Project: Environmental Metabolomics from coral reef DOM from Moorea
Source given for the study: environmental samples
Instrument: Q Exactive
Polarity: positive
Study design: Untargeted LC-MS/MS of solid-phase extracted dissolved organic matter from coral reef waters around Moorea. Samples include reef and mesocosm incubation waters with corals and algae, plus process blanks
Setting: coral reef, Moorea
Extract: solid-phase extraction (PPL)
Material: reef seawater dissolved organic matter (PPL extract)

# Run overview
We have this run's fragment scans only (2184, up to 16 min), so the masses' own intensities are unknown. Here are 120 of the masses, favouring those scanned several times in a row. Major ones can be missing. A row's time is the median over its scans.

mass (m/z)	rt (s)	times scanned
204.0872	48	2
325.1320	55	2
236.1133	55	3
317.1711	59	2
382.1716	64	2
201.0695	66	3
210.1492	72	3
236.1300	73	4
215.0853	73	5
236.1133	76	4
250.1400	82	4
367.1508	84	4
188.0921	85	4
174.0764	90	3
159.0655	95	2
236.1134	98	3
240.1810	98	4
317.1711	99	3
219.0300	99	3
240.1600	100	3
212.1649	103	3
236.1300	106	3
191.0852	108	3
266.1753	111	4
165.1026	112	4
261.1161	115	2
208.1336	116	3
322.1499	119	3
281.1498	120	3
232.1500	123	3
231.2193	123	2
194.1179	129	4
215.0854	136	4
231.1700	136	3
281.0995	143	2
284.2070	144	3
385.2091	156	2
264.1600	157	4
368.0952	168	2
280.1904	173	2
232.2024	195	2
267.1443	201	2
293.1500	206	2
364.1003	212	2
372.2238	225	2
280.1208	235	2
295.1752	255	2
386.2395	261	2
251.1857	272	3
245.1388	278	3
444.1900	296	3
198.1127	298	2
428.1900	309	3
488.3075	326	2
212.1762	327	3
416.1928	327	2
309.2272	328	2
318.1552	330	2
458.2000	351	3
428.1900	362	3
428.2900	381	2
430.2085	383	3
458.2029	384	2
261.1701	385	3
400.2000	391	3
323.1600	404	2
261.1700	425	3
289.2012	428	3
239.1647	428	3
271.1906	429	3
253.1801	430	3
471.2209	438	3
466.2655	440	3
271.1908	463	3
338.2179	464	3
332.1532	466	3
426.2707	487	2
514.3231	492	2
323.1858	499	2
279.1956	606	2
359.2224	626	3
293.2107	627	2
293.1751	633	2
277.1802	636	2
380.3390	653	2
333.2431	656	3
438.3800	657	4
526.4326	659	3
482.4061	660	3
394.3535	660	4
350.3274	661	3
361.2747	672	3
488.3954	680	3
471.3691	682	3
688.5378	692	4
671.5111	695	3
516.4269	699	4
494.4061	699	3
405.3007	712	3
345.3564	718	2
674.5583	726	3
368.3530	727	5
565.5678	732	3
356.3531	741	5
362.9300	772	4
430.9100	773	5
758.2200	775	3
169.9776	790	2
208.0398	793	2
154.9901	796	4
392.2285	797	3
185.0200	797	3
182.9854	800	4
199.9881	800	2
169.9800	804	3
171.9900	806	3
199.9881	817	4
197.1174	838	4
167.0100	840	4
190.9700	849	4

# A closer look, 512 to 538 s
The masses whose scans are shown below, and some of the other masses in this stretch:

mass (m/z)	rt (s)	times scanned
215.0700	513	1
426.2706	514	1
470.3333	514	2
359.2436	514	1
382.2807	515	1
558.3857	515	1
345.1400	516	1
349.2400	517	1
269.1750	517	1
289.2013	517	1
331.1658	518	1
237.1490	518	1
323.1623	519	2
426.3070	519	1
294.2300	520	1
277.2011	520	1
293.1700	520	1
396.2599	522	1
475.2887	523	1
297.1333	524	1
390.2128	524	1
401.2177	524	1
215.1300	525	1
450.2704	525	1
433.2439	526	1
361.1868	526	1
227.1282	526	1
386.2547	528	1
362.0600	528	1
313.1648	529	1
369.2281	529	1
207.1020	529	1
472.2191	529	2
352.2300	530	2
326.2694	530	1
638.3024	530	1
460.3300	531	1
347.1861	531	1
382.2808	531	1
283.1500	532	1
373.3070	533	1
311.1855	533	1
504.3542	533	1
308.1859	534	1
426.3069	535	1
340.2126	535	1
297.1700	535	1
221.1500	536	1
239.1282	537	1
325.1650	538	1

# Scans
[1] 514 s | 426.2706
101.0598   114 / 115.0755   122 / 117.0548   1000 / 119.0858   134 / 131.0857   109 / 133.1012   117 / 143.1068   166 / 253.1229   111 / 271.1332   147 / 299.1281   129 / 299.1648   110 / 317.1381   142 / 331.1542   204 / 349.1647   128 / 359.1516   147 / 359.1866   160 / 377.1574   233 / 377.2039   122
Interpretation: Ion C19H40NO9+, likely [M+NH4]+ of C19H36O9; structure open. Estimated probability 0.83.
Annotated peaks: 143.1068: C8H15O2+; 133.1012: C10H13+; 131.0857: C10H11+; 119.0858: C9H11+; 117.0548: C5H9O3+; 115.0755: C6H11O2+; 101.0598: C5H9O2+

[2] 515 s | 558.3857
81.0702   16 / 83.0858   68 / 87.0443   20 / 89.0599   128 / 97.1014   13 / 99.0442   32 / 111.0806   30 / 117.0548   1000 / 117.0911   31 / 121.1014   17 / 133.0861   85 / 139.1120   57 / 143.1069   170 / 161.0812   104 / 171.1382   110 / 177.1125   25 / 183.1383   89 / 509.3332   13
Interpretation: Ion C26H56NO11+, likely [M+NH4]+ of C26H52O11; structure open. Estimated probability 0.99.
Annotated peaks: 183.1383: C11H19O2+; 171.1382: C10H19O2+; 161.0812: C7H13O4+; 143.1069: C8H15O2+; 139.1120: C9H15O+; 133.0861: C6H13O3+; 117.0548: C5H9O3+; 89.0599: C4H9O2+; 83.0858: C6H11+

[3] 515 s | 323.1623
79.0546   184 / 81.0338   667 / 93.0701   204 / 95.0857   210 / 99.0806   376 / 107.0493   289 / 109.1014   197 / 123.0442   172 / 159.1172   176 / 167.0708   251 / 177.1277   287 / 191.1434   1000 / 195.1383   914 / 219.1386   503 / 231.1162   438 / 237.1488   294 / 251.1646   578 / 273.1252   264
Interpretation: Low-mass fragments fit 159.1172 C12H15+, 123.0442 C7H7O2+, 109.1014 C8H13+, 107.0493 C7H7O+, 99.0806 C6H11O+, 95.0857 C7H11+, 93.0701 C7H9+, 81.0338 C5H5O+, 79.0546 C6H7+. Candidate ion formulas, none certain: C14H28O6P+, score 0.20; C19H24NaO3+, score 0.09.

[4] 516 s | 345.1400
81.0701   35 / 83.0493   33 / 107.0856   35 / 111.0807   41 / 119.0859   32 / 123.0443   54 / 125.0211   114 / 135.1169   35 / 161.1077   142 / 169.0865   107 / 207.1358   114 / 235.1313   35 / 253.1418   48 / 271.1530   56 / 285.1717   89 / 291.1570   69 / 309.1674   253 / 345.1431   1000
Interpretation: Low-mass fragments fit 161.1077 C10H13N2+, 135.1169 C10H15+, 123.0443 C7H7O2+, 119.0859 C9H11+, 111.0807 C7H11O+, 107.0856 C8H11+, 83.0493 C5H7O+, 81.0701 C6H9+.

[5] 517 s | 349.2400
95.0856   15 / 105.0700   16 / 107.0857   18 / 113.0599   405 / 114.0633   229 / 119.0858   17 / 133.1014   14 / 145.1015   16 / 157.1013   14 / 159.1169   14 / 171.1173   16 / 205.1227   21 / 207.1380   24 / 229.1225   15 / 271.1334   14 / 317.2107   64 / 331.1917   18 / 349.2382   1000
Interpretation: Tentative composition C21H33O4+. Estimated probability 0.76.
Annotated peaks: 349.2382: C21H33O4+ (precursor); 317.2107: C20H29O3+; 207.1380: C13H19O2+; 205.1227: C13H17O2+; 145.1015: C11H13+; 119.0858: C9H11+; 113.0599: C6H9O2+; 107.0857: C8H11+; 105.0700: C8H9+

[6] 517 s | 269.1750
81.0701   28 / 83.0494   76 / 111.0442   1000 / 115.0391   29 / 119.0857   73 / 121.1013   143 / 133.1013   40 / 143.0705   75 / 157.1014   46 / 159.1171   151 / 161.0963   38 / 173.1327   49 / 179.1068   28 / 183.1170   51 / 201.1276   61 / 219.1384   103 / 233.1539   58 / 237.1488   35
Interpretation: Ion C15H25O4+, likely [M+H]+ of C15H24O4; structure open. Estimated probability 0.75.
Annotated peaks: 233.1539: C15H21O2+; 219.1384: C14H19O2+; 201.1276: C14H17O+; 183.1170: C14H15+; 173.1327: C13H17+; 159.1171: C12H15+; 157.1014: C12H13+; 143.0705: C7H11O3+; 133.1013: C10H13+; 121.1013: C9H13+; 119.0857: C9H11+; 111.0442: C6H7O2+; 83.0494: C5H7O+

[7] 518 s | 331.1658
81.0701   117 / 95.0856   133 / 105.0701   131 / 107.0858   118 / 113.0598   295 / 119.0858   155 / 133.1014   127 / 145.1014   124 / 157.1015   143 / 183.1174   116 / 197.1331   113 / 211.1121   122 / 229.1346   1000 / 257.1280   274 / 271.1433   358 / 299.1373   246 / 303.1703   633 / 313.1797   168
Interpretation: Tentative composition C18H23N2O4+. Estimated probability 0.75.
Annotated peaks: 303.1703: C17H23N2O3+; 257.1280: C15H17N2O2+; 229.1346: C14H17N2O+; 211.1121: C15H15O+; 197.1331: C15H17+; 183.1174: C14H15+; 157.1015: C12H13+; 145.1014: C11H13+; 133.1014: C10H13+; 119.0858: C9H11+; 113.0598: C6H9O2+; 107.0858: C8H11+; 105.0701: C8H9+; 95.0856: C7H11+; 81.0701: C6H9+

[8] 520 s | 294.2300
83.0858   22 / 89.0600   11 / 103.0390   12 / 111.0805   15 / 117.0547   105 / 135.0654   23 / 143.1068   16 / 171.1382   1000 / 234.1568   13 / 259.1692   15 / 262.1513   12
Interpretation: Unassigned.

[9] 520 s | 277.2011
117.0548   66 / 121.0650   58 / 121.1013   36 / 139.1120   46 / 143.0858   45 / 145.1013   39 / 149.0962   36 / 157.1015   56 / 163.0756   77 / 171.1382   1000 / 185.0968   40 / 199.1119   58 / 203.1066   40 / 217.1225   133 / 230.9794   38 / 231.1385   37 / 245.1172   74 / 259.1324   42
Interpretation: Ion C14H29O5+, likely [M+H]+ of C14H28O5; structure open. Estimated probability 0.97.
Structure candidates for C14H28O5 [M+H]+, most likely first: 17% 2-[2-(2-hydroxyethoxy)ethoxy]ethyl octanoate, CCCCCCCC(=O)OCCOCCOCCO; 83% something else
Annotated peaks: 171.1382: C10H19O2+; 143.0858: C11H11+; 139.1120: C9H15O+; 121.0650: C8H9O+; 117.0548: C5H9O3+

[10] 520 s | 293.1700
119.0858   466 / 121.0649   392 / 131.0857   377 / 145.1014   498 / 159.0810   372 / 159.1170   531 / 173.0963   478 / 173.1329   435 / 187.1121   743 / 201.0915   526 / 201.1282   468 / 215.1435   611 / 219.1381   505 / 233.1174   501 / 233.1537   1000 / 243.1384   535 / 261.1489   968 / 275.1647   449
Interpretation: Low-mass fragments fit 173.1329 C13H17+, 159.1170 C12H15+, 145.1014 C11H13+, 131.0857 C10H11+, 121.0649 C8H9O+, 119.0858 C9H11+.

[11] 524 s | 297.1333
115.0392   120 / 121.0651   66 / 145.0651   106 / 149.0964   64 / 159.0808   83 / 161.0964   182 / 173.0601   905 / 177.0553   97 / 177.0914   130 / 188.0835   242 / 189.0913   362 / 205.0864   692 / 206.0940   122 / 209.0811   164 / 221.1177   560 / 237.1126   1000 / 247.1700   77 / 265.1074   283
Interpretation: Ion C15H21O6+, likely [M+H]+ of C15H20O6; structure open. Estimated probability 0.90.
Annotated peaks: 265.1074: C14H17O5+; 237.1126: C13H17O4+; 221.1177: C13H17O3+; 209.0811: C11H13O4+; 206.0940: C12H14O3+•; 205.0864: C12H13O3+; 189.0913: C12H13O2+; 188.0835: C12H12O2+•; 177.0914: C11H13O2+; 177.0553: C10H9O3+; 161.0964: C11H13O+; 159.0808: C11H11O+; 149.0964: C10H13O+; 145.0651: C10H9O+; 121.0651: C8H9O+; 115.0392: C5H7O3+

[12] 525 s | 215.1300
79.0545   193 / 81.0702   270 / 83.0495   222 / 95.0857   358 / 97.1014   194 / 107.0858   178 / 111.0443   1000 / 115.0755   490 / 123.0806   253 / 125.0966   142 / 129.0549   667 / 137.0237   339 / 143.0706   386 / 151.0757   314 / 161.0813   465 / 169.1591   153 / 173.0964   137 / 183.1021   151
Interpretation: Ion C11H19O4+, likely [M+H]+ of C11H18O4; structure open. Estimated probability 0.73.
Annotated peaks: 183.1021: C10H15O3+; 161.0813: C7H13O4+; 151.0757: C9H11O2+; 143.0706: C7H11O3+; 129.0549: C6H9O3+; 125.0966: C8H13O+; 123.0806: C8H11O+; 115.0755: C6H11O2+; 111.0443: C6H7O2+; 107.0858: C8H11+; 97.1014: C7H13+; 95.0857: C7H11+; 83.0495: C5H7O+; 81.0702: C6H9+; 79.0545: C6H7+

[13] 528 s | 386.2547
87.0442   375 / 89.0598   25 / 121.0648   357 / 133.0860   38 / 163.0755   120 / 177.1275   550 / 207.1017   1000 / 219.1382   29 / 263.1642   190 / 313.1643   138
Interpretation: [M+NH4]+ of C20H32O6, probably Cc1cc(CCC(=O)OCCOCCOCCO)cc(C(C)(C)C)c1O. Estimated probability 0.80. Class: Benzene and substituted derivatives.
Structure candidates for C20H32O6 [M+NH4]+, most likely first: 80% Cc1cc(CCC(=O)OCCOCCOCCO)cc(C(C)(C)C)c1O; 20% something else
Annotated peaks: 313.1643: C16H25O6+ (piece *c1cc(CCC(=O)OCCOCCOCCO)cc(C)c1O); 207.1017: C12H15O3+; 177.1275: C12H17O+ (piece *Cc1cc(C)c(O)c(C(C)(C)C)c1); 163.0755: C10H11O2+; 121.0648: C8H9O+; 87.0442: C4H7O2+

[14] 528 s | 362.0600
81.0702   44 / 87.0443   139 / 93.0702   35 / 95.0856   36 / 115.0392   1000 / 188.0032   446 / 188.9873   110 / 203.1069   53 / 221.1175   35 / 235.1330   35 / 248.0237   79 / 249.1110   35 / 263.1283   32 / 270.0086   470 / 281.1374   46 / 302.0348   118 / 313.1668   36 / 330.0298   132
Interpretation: Low-mass fragments fit 115.0392 C5H7O3+, 87.0443 C4H7O2+. Candidate ion formulas, none certain: C13H11F3N3O6+, score 0.29.

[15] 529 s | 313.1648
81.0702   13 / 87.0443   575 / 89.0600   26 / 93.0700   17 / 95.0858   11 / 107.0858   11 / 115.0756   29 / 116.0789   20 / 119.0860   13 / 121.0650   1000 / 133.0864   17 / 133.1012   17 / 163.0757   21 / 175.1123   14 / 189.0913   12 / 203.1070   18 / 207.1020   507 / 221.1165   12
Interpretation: Ion C16H25O6+, likely [M+H]+ of C16H24O6; structure open. Estimated probability 0.85.
Structure candidates for C16H24O6 [M+H]+, most likely first: 16% COc1ccc(CCC(=O)OCCOCCOCCO)cc1 (in silico); 84% something else
Annotated peaks: 207.1020: C12H15O3+; 121.0650: C8H9O+; 87.0443: C4H7O2+

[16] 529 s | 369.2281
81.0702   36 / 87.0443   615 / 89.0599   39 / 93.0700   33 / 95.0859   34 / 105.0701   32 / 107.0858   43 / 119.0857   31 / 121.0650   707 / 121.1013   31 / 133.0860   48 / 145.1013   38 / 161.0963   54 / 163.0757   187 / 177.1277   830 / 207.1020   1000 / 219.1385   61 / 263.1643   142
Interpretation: Comes out with scan 13, and the two masses fit one molecule, C20H32O6, as [M+NH4]+ there and [M+H]+ here. [M+H]+ of C20H32O6, probably Cc1cc(CCC(=O)OCCOCCOCCO)cc(C(C)(C)C)c1O. Estimated probability 0.71. Class: Benzene and substituted derivatives.
Structure candidates for C20H32O6 [M+H]+, most likely first: 71% Cc1cc(CCC(=O)OCCOCCOCCO)cc(C(C)(C)C)c1O; 29% something else
Annotated peaks: 263.1643: C16H23O3+ (piece *CCOC(=O)CCc1cc(C)c(O)c(C(C)(C)C)c1); 219.1385: C14H19O2+ (piece *C(=O)CCc1cc(C)c(O)c(C(C)(C)C)c1); 207.1020: C12H15O3+; 177.1277: C12H17O+ (piece *Cc1cc(C)c(O)c(C(C)(C)C)c1); 163.0757: C10H11O2+; 161.0963: C11H13O+; 133.0860: C6H13O3+ (piece *CCOCCOCCO); 121.0650: C8H9O+; 107.0858: C8H11+; 87.0443: C4H7O2+

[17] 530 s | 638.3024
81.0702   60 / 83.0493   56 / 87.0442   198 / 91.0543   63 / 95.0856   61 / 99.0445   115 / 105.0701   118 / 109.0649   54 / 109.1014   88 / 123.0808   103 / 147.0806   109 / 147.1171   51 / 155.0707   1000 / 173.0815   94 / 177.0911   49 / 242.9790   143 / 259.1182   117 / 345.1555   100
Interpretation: Tentative composition C28H48NO15+. Estimated probability 0.57.
Annotated peaks: 345.1555: C16H25O8+; 259.1182: C12H19O6+; 177.0911: C11H13O2+; 173.0815: C8H13O4+; 155.0707: C8H11O3+; 147.1171: C11H15+; 147.0806: C10H11O+; 123.0808: C8H11O+; 109.1014: C8H13+; 109.0649: C7H9O+; 105.0701: C8H9+; 99.0445: C5H7O2+; 95.0856: C7H11+; 91.0543: C7H7+; 87.0442: C4H7O2+; 83.0493: C5H7O+; 81.0702: C6H9+

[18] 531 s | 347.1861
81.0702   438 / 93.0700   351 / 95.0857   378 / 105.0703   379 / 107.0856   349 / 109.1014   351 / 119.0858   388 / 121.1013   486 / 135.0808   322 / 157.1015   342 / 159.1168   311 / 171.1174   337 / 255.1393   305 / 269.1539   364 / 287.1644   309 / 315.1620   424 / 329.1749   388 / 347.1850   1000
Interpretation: Ion formula C20H27O5+; adduct and structure open. A better scan would help confirm this. Estimated probability 0.97.
Annotated peaks: 347.1850: C20H27O5+ (precursor); 329.1749: C20H25O4+; 287.1644: C18H23O3+; 269.1539: C18H21O2+; 255.1393: C17H19O2+; 171.1174: C13H15+; 159.1168: C12H15+; 157.1015: C12H13+; 135.0808: C9H11O+; 121.1013: C9H13+; 119.0858: C9H11+; 109.1014: C8H13+; 107.0856: C8H11+; 105.0703: C8H9+; 95.0857: C7H11+; 93.0700: C7H9+; 81.0702: C6H9+

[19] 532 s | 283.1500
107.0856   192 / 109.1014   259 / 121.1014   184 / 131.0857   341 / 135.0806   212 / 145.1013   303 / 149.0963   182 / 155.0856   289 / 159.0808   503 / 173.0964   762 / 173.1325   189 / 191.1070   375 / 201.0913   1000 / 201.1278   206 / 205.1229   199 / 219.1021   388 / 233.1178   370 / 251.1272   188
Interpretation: Low-mass fragments fit 173.1325 C13H17+, 155.0856 C12H11+, 145.1013 C11H13+, 131.0857 C10H11+, 121.1014 C9H13+, 109.1014 C8H13+, 107.0856 C8H11+.

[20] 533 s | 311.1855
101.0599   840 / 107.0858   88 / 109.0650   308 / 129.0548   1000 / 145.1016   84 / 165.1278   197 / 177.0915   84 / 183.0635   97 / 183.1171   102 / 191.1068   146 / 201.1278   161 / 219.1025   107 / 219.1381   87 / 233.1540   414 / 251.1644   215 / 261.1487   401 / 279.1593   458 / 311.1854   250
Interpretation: Ion C17H27O5+, likely [M+H]+ of C17H26O5; structure open. Estimated probability 0.80.
Annotated peaks: 311.1854: C17H27O5+ (precursor); 279.1593: C16H23O4+; 261.1487: C16H21O3+; 251.1644: C15H23O3+; 233.1540: C15H21O2+; 219.1381: C14H19O2+; 201.1278: C14H17O+; 191.1068: C12H15O2+; 183.1171: C14H15+; 177.0915: C11H13O2+; 165.1278: C11H17O+; 145.1016: C11H13+; 129.0548: C6H9O3+; 109.0650: C7H9O+; 107.0858: C8H11+; 101.0599: C5H9O2+

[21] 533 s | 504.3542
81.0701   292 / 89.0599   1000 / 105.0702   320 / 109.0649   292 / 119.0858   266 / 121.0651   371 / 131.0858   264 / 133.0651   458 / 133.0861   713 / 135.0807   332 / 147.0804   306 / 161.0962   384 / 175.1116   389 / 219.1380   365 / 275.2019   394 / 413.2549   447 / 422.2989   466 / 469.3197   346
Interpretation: Ion C26H50NO8+, likely [M+NH4]+ of C26H46O8; structure open. A better scan would help confirm this. Estimated probability 0.79.
Annotated peaks: 275.2019: C18H27O2+; 219.1380: C14H19O2+; 175.1116: C12H15O+; 161.0962: C11H13O+; 147.0804: C10H11O+; 135.0807: C9H11O+; 133.0861: C6H13O3+; 133.0651: C9H9O+; 131.0858: C10H11+; 121.0651: C8H9O+; 119.0858: C9H11+; 109.0649: C7H9O+; 105.0702: C8H9+; 89.0599: C4H9O2+; 81.0701: C6H9+

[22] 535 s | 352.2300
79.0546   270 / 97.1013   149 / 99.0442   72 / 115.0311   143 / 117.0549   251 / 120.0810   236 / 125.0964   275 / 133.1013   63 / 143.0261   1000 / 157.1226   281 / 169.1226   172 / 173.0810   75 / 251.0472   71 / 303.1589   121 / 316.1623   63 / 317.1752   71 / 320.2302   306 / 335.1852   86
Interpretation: Low-mass fragments fit 169.1226 C10H17O2+, 157.1226 C9H17O2+, 133.1013 C10H13+, 125.0964 C8H13O+, 120.0810 C8H10N+, 117.0549 C5H9O3+, 99.0442 C5H7O2+, 97.1013 C7H13+, 79.0546 C6H7+.

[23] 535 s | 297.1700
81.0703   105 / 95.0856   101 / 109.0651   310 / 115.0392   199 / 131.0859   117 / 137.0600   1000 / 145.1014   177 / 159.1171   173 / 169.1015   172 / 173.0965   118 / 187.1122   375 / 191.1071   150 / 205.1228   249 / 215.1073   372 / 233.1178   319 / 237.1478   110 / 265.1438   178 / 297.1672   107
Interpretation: Ion C16H25O5+, likely [M+H]+ of C16H24O5; structure open. Estimated probability 0.88.
Annotated peaks: 297.1672: C16H25O5+ (precursor); 265.1438: C15H21O4+; 233.1178: C14H17O3+; 215.1073: C14H15O2+; 205.1228: C13H17O2+; 191.1071: C12H15O2+; 187.1122: C13H15O+; 169.1015: C13H13+; 159.1171: C12H15+; 145.1014: C11H13+; 137.0600: C8H9O2+; 131.0859: C10H11+; 115.0392: C5H7O3+; 109.0651: C7H9O+; 95.0856: C7H11+; 81.0703: C6H9+

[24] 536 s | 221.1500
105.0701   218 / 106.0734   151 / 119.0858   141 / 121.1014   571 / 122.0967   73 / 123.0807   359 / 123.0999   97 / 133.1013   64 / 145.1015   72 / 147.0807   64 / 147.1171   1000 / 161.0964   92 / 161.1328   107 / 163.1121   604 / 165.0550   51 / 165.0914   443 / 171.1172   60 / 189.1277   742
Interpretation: No confident match or formula.

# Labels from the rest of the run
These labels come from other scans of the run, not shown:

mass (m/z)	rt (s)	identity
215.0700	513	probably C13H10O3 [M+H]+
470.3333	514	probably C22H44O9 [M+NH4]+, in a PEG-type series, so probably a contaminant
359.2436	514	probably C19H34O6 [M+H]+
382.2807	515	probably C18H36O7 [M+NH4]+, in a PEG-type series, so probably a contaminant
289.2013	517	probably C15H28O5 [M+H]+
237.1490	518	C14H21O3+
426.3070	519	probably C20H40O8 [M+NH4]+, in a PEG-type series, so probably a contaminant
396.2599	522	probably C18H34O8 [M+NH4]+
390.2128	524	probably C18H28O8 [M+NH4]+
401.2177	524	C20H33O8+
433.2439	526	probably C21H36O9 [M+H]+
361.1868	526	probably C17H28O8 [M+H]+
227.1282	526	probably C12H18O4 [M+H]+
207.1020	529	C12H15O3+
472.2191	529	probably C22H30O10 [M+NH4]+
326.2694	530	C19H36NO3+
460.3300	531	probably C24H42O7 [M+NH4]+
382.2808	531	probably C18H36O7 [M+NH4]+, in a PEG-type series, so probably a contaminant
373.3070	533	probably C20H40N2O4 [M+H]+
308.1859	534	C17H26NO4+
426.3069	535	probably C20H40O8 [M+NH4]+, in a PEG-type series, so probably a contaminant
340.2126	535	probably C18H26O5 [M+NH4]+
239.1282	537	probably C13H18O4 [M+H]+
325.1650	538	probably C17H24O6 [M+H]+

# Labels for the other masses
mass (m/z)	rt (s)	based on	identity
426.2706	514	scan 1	probably C19H36O9 [M+NH4]+, in a PEG-type series, so probably a contaminant
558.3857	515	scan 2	probably C26H52O11 [M+NH4]+, in a PEG-type series, so probably a contaminant
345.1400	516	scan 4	unlabelled
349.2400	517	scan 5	tentatively C21H33O4+
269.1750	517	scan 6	probably C15H24O4 [M+H]+
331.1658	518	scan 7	tentatively C18H23N2O4+
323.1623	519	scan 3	unlabelled
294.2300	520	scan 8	unlabelled
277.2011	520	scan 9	probably C14H28O5 [M+H]+
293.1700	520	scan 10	unlabelled
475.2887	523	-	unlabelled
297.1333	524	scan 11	probably C15H20O6 [M+H]+
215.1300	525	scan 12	probably C11H18O4 [M+H]+
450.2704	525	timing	probably [M+NH4]+ of the molecule that gives 433.2439 (C21H36O9)
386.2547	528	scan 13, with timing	probably [M+NH4]+ of the molecule that gives 369.2281 (likely Cc1cc(CCC(=O)OCCOCCOCCO)cc(C(C)(C)C)c1O), usually a lab contaminant
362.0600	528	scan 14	unlabelled
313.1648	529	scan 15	probably C16H24O6 [M+H]+
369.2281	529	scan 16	likely Cc1cc(CCC(=O)OCCOCCOCCO)cc(C(C)(C)C)c1O, C20H32O6 [M+H]+, usually a lab contaminant
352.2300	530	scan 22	unlabelled
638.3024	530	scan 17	tentatively C28H48NO15+
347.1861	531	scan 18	probably C20H27O5+
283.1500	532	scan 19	unlabelled
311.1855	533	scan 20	probably C17H26O5 [M+H]+
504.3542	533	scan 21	probably C26H46O8 [M+NH4]+
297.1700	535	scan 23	probably C16H24O5 [M+H]+
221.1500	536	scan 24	unlabelled

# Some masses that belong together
- At 526 s, 2 masses probably come from one molecule, C21H36O9: 433.2439 [M+H]+ and 450.2704 [M+NH4]+.
- At 529 s, 2 masses probably come from one molecule, likely Cc1cc(CCC(=O)OCCOCCOCCO)cc(C(C)(C)C)c1O (C20H32O6), usually a lab contaminant: 369.2281 [M+H]+ and 386.2547 [M+NH4]+.